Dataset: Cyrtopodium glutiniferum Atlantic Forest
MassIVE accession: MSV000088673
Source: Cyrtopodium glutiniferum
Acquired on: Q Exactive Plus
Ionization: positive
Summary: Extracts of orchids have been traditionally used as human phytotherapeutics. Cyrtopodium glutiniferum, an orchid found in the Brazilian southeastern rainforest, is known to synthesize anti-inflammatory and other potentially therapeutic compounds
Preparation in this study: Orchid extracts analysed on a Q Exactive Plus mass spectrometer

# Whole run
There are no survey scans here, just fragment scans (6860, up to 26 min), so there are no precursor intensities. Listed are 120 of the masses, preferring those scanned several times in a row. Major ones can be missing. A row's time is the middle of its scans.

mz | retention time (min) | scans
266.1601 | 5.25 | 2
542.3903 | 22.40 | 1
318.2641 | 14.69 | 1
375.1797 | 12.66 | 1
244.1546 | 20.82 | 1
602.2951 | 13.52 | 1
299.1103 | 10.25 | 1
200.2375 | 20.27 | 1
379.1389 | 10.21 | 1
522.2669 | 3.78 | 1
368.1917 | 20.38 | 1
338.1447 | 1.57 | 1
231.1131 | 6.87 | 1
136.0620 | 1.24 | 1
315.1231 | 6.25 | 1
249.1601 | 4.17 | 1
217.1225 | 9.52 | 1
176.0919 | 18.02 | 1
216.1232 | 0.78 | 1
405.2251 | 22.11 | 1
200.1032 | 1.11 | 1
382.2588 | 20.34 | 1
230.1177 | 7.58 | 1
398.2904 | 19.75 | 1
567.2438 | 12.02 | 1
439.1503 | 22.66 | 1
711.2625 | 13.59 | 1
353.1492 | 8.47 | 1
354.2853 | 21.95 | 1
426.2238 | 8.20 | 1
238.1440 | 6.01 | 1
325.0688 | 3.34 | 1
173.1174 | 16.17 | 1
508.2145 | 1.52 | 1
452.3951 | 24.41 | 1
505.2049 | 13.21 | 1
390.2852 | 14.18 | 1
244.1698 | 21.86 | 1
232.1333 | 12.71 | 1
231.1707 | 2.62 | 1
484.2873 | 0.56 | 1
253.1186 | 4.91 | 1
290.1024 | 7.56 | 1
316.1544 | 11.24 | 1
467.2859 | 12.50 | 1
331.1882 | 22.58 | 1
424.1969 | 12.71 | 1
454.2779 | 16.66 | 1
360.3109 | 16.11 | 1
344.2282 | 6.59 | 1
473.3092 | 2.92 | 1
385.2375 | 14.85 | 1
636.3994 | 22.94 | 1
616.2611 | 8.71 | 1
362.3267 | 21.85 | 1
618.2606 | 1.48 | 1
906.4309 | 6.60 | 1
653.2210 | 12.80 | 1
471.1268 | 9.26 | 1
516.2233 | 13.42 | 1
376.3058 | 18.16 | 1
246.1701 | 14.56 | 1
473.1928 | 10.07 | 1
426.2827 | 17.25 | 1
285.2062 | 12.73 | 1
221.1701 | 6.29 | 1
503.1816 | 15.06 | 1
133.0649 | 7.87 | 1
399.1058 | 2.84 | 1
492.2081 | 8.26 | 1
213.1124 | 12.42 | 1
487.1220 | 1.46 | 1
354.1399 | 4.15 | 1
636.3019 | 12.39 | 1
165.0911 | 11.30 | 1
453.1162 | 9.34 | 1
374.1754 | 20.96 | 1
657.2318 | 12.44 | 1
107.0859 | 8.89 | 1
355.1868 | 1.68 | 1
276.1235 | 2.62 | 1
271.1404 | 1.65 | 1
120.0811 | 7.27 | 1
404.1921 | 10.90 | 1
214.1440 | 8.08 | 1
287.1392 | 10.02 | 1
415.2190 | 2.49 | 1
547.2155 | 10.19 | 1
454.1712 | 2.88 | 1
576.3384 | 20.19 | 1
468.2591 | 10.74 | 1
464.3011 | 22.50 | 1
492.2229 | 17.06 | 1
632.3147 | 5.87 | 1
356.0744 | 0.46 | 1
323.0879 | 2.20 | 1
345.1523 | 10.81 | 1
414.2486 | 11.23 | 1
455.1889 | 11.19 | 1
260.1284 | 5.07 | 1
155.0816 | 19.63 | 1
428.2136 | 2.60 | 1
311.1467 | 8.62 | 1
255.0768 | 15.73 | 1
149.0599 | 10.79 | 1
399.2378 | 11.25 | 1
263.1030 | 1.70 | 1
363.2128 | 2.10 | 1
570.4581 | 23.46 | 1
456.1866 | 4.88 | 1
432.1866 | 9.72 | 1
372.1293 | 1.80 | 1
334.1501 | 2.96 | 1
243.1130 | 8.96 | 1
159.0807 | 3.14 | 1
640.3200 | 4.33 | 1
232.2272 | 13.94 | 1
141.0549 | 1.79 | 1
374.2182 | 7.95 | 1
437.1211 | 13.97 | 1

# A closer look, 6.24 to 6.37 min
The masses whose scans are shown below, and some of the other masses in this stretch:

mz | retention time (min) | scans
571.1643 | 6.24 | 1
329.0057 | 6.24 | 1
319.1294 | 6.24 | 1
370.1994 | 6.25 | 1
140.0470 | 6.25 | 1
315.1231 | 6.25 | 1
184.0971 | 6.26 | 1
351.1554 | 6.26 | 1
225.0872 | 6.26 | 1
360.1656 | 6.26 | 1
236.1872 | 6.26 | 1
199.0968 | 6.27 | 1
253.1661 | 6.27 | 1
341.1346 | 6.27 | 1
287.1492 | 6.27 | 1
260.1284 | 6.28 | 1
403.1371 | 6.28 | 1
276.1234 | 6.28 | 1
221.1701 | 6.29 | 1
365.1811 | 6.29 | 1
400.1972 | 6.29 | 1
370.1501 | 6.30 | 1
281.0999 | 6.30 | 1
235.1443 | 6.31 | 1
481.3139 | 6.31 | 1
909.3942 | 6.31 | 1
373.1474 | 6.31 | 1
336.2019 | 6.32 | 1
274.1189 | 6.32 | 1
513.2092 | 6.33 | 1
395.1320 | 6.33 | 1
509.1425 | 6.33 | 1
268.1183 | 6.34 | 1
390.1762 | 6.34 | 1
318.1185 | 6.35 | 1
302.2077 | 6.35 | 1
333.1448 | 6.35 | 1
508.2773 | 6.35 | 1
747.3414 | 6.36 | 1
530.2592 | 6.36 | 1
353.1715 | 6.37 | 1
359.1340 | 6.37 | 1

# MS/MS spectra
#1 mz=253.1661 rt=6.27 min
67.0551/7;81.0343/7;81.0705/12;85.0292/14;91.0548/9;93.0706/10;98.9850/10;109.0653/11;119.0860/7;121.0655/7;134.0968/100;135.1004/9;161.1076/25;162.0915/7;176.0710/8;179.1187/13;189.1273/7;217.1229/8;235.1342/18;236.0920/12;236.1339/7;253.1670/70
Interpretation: Best ion formula, uncertain: C12H21N4O2+. This spectrum alone may not be enough to confirm it.
Fragment ions: 253.1670 precursor; 179.1187 C10H15N2O+ (loss of C2H6N2O); 162.0915 C10H12NO+ (loss of C2H9N3O); 161.1076 C10H13N2+ (loss of C2H8N2O2); 134.0968 C9H12N+ (loss of C3H9N3O2); 121.0655 C8H9O+ (loss of C4H12N4O); 119.0860 C9H11+ (loss of C3H10N4O2); 109.0653 C7H9O+ (loss of C5H12N4O); 93.0706 C7H9+ (loss of C5H12N4O2); 91.0548 C7H7+ (loss of C5H14N4O2); 85.0292 C4H5O2+ (loss of C8H16N4); 81.0705 C6H9+ (loss of C6H12N4O2); 81.0343 C5H5O+ (loss of C7H16N4O); 67.0551 C5H7+ (loss of C7H14N4O2)
Chance of each structure for C12H20N4O2 [M+H]+: Hexazinone, CN(C)c1nc(=O)n(C2CCCCC2)c(=O)n1C 35%; not listed 65%

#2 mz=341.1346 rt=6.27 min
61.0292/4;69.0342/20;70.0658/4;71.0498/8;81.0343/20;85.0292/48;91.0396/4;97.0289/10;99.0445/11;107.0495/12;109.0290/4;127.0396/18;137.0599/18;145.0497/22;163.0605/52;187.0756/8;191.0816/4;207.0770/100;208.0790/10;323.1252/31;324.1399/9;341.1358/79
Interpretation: Composition C15H21N2O7+; not identified further.
Fragment ions: 341.1358 precursor; 323.1252 C15H19N2O6+ (loss of H2O); 207.0770 C10H11N2O3+ (loss of C5H10O4); 187.0756 C12H11O2+ (loss of C3H10N2O5); 163.0605 C6H11O5+ (loss of C9H10N2O2); 145.0497 C6H9O4+ (loss of C9H12N2O3); 137.0599 C8H9O2+; 127.0396 C6H7O3+; 107.0495 C7H7O+; 99.0445 C5H7O2+; 97.0289 C5H5O2+; 91.0396 C3H7O3+; 85.0292 C4H5O2+; 81.0343 C5H5O+; 71.0498 C4H7O+; 70.0658 C4H8N+; 69.0342 C4H5O+; 61.0292 C2H5O2+

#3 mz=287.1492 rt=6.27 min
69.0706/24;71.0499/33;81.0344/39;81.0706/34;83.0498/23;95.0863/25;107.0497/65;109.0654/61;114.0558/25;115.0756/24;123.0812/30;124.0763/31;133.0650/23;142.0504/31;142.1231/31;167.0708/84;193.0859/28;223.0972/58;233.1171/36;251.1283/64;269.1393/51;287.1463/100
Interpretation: Losses from the precursor: H2O to 269.1393, 2 H2O to 251.1283, 3 H2O to 233.1171. Small ions: 142.1231 C8H16NO+, 124.0763 C7H10NO+, 123.0812 C8H11O+, 115.0756 C6H11O2+, 114.0558 C5H8NO2+, 109.0654 C7H9O+, 107.0497 C7H7O+, 95.0863 C7H11+, 83.0498 C5H7O+, 81.0706 C6H9+, 71.0499 C4H7O+, 69.0706 C5H9+.

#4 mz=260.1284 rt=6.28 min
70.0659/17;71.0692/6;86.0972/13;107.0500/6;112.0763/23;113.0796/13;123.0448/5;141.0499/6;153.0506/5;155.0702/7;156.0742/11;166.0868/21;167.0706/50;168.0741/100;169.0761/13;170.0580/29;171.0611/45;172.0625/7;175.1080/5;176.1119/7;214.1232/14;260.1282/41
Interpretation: C15H18NO3+; most likely C15H17NO3 as [M+H]+. No structure assigned. Some main peaks are unassigned, so the spectrum may be mixed.

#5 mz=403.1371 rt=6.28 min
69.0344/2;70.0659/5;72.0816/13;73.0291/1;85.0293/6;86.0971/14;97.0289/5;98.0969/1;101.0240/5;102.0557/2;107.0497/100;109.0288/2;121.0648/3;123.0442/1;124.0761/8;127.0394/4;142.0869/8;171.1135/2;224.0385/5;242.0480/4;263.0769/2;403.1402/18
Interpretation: Small ions: 142.0869 C7H12NO2+, 124.0761 C7H10NO+, 107.0497 C7H7O+, 86.0971 C5H12N+, 85.0293 C4H5O2+.

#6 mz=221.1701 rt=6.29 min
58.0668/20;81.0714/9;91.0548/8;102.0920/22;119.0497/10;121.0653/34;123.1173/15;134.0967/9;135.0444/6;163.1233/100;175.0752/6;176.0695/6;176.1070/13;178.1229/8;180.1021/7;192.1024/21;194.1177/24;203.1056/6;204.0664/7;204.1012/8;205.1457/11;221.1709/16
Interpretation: Small ions: 102.0920 C5H12NO+.

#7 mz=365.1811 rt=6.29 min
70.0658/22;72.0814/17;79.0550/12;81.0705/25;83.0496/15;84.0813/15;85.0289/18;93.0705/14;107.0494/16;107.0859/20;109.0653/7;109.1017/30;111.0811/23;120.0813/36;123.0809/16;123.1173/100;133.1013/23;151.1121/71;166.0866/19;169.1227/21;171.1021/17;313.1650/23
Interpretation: Small ions: 171.1021 C9H15O3+, 169.1227 C10H17O2+, 151.1121 C10H15O+, 133.1013 C10H13+, 123.1173 C9H15+, 123.0809 C8H11O+, 120.0813 C8H10N+, 111.0811 C7H11O+, 109.1017 C8H13+, 109.0653 C7H9O+, 107.0859 C8H11+, 107.0494 C7H7O+, 93.0705 C7H9+, 85.0289 C4H5O2+, 84.0813 C5H10N+, 83.0496 C5H7O+, 81.0705 C6H9+, 79.0550 C6H7+, 72.0814 C4H10N+, 70.0658 C4H8N+. Commonly read as 120.0813 (phenylalanine immonium), 70.0658 (proline immonium), though other structures fit.

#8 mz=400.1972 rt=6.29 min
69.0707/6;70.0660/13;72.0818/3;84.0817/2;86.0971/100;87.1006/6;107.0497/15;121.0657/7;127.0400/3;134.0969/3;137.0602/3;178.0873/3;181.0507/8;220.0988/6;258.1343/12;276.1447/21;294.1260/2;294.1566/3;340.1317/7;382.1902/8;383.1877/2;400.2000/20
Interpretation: Composition C19H30NO8+; not identified further.
Fragment ions: 400.2000 precursor; 276.1447 C12H22NO6+ (loss of C7H8O2); 258.1343 C12H20NO5+ (loss of C7H10O3); 181.0507 C9H9O4+; 121.0657 C8H9O+; 107.0497 C7H7O+; 86.0971 C5H12N+; 70.0660 C4H8N+; 69.0707 C5H9+

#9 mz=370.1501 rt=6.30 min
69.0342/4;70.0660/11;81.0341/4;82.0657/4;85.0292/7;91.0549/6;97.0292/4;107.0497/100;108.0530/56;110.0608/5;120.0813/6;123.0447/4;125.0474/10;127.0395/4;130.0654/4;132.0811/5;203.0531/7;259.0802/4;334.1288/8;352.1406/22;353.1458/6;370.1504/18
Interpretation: C17H24NO8+; most likely C17H23NO8 as [M+H]+. No structure assigned.
Fragment ions: 370.1504 precursor; 352.1406 C17H22NO7+ (loss of H2O); 132.0811 C9H10N+; 127.0395 C6H7O3+; 123.0447 C7H7O2+; 120.0813 C8H10N+; 110.0608 C6H8NO+; 107.0497 C7H7O+; 97.0292 C5H5O2+; 91.0549 C7H7+; 85.0292 C4H5O2+; 82.0657 C5H8N+; 81.0341 C5H5O+; 70.0660 C4H8N+

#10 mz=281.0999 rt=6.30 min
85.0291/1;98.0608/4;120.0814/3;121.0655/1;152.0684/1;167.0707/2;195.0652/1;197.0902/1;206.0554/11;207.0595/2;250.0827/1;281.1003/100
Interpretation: Small ions: 121.0655 C8H9O+, 120.0814 C8H10N+, 98.0608 C5H8NO+, 85.0291 C4H5O2+. Commonly read as 120.0814 (phenylalanine immonium), though other structures fit.

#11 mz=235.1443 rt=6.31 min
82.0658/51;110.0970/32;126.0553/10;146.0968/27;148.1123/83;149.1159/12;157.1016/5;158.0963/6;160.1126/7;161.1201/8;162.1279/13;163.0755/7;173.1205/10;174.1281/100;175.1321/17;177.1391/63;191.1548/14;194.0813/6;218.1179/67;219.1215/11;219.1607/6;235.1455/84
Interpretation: C13H19N2O2+; most likely C13H18N2O2 as [M+H]+. No structure assigned.
Fragment ions: 235.1455 precursor; 218.1179 C13H16NO2+ (loss of NH3); 191.1548 C12H19N2+ (loss of CO2); 177.1391 C11H17N2+ (loss of C2H2O2); 174.1281 C12H16N+ (loss of CH3NO2); 163.0755 C10H11O2+ (loss of C3H8N2); 162.1279 C11H16N+ (loss of C2H3NO2); 160.1126 C11H14N+ (loss of C2H5NO2); 158.0963 C11H12N+ (loss of C2H7NO2); 157.1016 C12H13+ (loss of CH6N2O2); 148.1123 C10H14N+ (loss of C3H5NO2); 146.0968 C10H12N+ (loss of C3H7NO2); 126.0553 C6H8NO2+ (loss of C7H11N); 110.0970 C7H12N+ (loss of C6H7NO2); 82.0658 C5H8N+ (loss of C8H11NO2)

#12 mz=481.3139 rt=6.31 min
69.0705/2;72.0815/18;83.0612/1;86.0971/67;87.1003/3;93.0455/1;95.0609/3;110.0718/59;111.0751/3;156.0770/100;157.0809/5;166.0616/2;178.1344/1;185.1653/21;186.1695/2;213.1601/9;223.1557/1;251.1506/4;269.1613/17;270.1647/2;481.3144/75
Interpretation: C23H41N6O5+; most likely C23H40N6O5 as [M+H]+. No structure assigned. Class: Polypeptides.
Fragment ions: 481.3144 precursor; 269.1613 C12H21N4O3+; 213.1601 C11H21N2O2+; 185.1653 C10H21N2O+; 156.0770 C6H10N3O2+; 110.0718 C5H8N3+; 86.0971 C5H12N+; 72.0815 C4H10N+

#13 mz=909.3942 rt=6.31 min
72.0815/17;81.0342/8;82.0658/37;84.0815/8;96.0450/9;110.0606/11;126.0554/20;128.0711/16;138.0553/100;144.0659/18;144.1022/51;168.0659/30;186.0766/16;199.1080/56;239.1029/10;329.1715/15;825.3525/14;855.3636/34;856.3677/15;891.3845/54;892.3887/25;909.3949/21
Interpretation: Losses from the precursor: 3 H2O to 855.3636. Small ions: 168.0659 C8H10NO3+, 144.1022 C7H14NO2+, 144.0659 C6H10NO3+, 138.0553 C7H8NO2+, 128.0711 C6H10NO2+, 126.0554 C6H8NO2+, 110.0606 C6H8NO+, 96.0450 C5H6NO+, 84.0815 C5H10N+, 82.0658 C5H8N+, 81.0342 C5H5O+, 72.0815 C4H10N+.

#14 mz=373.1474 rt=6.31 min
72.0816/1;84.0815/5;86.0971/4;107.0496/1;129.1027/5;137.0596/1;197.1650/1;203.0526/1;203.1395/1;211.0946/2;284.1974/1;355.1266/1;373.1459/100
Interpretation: Losses from the precursor: C6H10O5 to 211.0946. Small ions: 129.1027 C6H13N2O+, 107.0496 C7H7O+, 86.0971 C5H12N+, 84.0815 C5H10N+. Commonly read as 86.0971 (leucine or isoleucine immonium), 84.0815 (lysine or pipecolate immonium), though other structures fit.

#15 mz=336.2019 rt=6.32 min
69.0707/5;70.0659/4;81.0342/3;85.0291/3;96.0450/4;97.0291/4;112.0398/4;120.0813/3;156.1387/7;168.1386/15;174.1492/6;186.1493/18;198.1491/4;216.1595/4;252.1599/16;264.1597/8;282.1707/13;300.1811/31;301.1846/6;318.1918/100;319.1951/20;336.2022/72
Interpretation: C15H30NO7+; most likely C15H29NO7 as [M+H]+. No structure assigned.
Fragment ions: 336.2022 precursor; 318.1918 C15H28NO6+ (loss of H2O); 300.1811 C15H26NO5+ (loss of 2 H2O); 282.1707 C15H24NO4+ (loss of 3 H2O); 264.1597 C15H22NO3+; 252.1599 C14H22NO3+; 186.1493 C10H20NO2+ (loss of C5H10O5); 174.1492 C9H20NO2+ (loss of C6H10O5); 168.1386 C10H18NO+ (loss of C5H12O6); 156.1387 C9H18NO+ (loss of C6H12O6); 112.0398 C5H6NO2+; 69.0707 C5H9+

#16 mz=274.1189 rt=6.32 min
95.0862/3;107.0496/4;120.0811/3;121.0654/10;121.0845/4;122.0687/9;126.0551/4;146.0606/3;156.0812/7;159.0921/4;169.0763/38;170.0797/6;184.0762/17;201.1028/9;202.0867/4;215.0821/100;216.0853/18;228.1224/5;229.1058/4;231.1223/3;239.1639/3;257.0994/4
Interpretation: Best ion formula, uncertain: C14H16N3O3+. Another ion of the same compound would help confirm this.
Fragment ions: 215.0821 C12H11N2O2+ (loss of C2H5NO); 202.0867 C12H12NO2+ (loss of C2H4N2O); 201.1028 C12H13N2O+ (loss of C2H3NO2); 184.0762 C12H10NO+ (loss of C2H6N2O2); 169.0763 C11H9N2+ (loss of C3H7NO3); 159.0921 C10H11N2+ (loss of C4H5NO3); 156.0812 C11H10N+ (loss of C3H6N2O3); 121.0654 C8H9O+ (loss of C6H7N3O2); 107.0496 C7H7O+ (loss of C7H9N3O2)

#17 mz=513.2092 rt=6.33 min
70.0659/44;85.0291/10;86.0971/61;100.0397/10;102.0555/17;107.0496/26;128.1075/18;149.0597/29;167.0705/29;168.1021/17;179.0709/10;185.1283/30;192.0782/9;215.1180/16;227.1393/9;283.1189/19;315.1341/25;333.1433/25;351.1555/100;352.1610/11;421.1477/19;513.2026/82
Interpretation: Small ions: 128.1075 C7H14NO+, 107.0496 C7H7O+, 102.0555 C4H8NO2+, 100.0397 C4H6NO2+, 86.0971 C5H12N+, 85.0291 C4H5O2+, 70.0659 C4H8N+. Commonly read as 86.0971 (leucine or isoleucine immonium), 70.0659 (proline immonium), though other structures fit.

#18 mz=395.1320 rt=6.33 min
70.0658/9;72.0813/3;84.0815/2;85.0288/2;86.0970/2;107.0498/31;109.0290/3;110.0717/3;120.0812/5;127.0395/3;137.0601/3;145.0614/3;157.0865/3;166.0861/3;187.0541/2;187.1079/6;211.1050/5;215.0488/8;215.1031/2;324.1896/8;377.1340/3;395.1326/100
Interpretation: Small ions: 157.0865 C8H13O3+, 145.0614 C5H9N2O3+, 127.0395 C6H7O3+, 120.0812 C8H10N+, 110.0717 C5H8N3+, 109.0290 C6H5O2+, 107.0498 C7H7O+, 86.0970 C5H12N+, 85.0288 C4H5O2+, 84.0815 C5H10N+, 72.0813 C4H10N+, 70.0658 C4H8N+. Commonly read as 120.0812 (phenylalanine immonium), 70.0658 (proline immonium), though other structures fit.

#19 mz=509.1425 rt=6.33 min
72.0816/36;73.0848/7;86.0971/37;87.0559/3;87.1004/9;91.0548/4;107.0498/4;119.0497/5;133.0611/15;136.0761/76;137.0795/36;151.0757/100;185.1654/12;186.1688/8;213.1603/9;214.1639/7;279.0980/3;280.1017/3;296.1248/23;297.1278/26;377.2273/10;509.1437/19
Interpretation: Small ions: 136.0761 C8H10NO+, 86.0971 C5H12N+, 72.0816 C4H10N+. Commonly read as 136.0761 (tyrosine immonium), 86.0971 (leucine or isoleucine immonium), though other structures fit.

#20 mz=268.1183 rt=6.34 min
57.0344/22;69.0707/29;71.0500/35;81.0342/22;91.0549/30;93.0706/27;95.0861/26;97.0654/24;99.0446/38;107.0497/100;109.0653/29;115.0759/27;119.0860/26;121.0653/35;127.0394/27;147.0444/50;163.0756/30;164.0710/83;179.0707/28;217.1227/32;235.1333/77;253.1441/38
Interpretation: Best ion formula, uncertain: C13H18NO5+.
Fragment ions: 179.0707 C10H11O3+ (loss of C3H7NO2); 164.0710 C9H10NO2+ (loss of C4H8O3); 163.0756 C10H11O2+ (loss of C3H7NO3); 147.0444 C9H7O2+ (loss of C4H11NO3); 127.0394 C6H7O3+ (loss of C7H11NO2); 121.0653 C8H9O+ (loss of C5H9NO4); 119.0860 C9H11+ (loss of C4H7NO5); 115.0759 C6H11O2+ (loss of C7H7NO3); 109.0653 C7H9O+ (loss of C6H9NO4); 107.0497 C7H7O+ (loss of C6H11NO4); 99.0446 C5H7O2+ (loss of C8H11NO3); 97.0654 C6H9O+ (loss of C7H9NO4); 95.0861 C7H11+ (loss of C6H7NO5); 93.0706 C7H9+ (loss of C6H9NO5); 91.0549 C7H7+ (loss of C6H11NO5); 81.0342 C5H5O+ (loss of C8H13NO4); 71.0500 C4H7O+ (loss of C9H11NO4); 69.0707 C5H9+ (loss of C8H9NO5); 57.0344 C3H5O+

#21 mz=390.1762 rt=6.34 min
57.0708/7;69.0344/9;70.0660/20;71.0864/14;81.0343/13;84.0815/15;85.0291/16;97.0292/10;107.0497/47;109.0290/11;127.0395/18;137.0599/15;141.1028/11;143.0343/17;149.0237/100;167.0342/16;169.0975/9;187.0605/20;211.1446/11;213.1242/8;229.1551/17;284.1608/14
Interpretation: Composition C17H28NO9+; not identified further.
Fragment ions: 187.0605 C8H11O5+; 167.0342 C8H7O4+; 149.0237 C8H5O3+; 143.0343 C6H7O4+; 137.0599 C8H9O2+; 127.0395 C6H7O3+; 109.0290 C6H5O2+; 107.0497 C7H7O+; 97.0292 C5H5O2+; 85.0291 C4H5O2+; 81.0343 C5H5O+; 71.0864 C5H11+; 69.0344 C4H5O+; 57.0708 C4H9+

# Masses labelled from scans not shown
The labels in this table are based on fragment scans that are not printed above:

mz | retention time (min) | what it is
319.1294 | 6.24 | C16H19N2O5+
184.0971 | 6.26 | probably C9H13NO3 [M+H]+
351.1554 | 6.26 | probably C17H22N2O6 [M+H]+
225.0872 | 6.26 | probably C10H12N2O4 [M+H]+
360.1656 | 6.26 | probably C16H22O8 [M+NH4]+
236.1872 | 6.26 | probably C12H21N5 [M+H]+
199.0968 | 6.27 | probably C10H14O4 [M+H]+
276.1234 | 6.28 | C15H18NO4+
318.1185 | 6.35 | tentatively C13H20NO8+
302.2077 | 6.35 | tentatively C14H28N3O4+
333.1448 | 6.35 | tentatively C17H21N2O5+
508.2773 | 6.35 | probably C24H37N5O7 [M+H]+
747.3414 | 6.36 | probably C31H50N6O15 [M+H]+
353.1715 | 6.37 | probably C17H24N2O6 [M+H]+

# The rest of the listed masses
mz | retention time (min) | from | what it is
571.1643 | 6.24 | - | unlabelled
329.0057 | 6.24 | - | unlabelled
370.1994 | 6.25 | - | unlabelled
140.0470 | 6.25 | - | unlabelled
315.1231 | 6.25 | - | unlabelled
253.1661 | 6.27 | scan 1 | tentatively C12H21N4O2+
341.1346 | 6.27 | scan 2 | C15H21N2O7+
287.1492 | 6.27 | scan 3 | unlabelled
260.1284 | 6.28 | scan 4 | probably C15H17NO3 [M+H]+ (the spectrum may be mixed)
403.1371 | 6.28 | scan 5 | unlabelled
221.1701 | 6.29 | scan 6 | unlabelled
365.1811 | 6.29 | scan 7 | unlabelled
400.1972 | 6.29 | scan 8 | C19H30NO8+
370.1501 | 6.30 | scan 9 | probably C17H23NO8 [M+H]+
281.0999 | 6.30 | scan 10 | unlabelled
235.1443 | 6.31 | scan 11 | probably C13H18N2O2 [M+H]+
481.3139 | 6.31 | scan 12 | probably C23H40N6O5 [M+H]+
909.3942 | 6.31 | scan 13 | unlabelled
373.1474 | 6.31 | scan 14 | unlabelled
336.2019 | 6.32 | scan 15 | probably C15H29NO7 [M+H]+
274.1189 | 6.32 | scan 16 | tentatively C14H16N3O3+
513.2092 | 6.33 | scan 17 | unlabelled
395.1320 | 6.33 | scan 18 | unlabelled
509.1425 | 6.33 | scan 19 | unlabelled
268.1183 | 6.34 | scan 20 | tentatively C13H18NO5+
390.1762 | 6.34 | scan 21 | C17H28NO9+
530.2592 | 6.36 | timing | probably [M+Na]+ of the molecule that gives 508.2773 (C24H37N5O7)
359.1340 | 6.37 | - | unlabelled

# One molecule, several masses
- At 6.35 min, 2 masses probably come from one molecule, C24H37N5O7: 508.2773 [M+H]+ and 530.2592 [M+Na]+.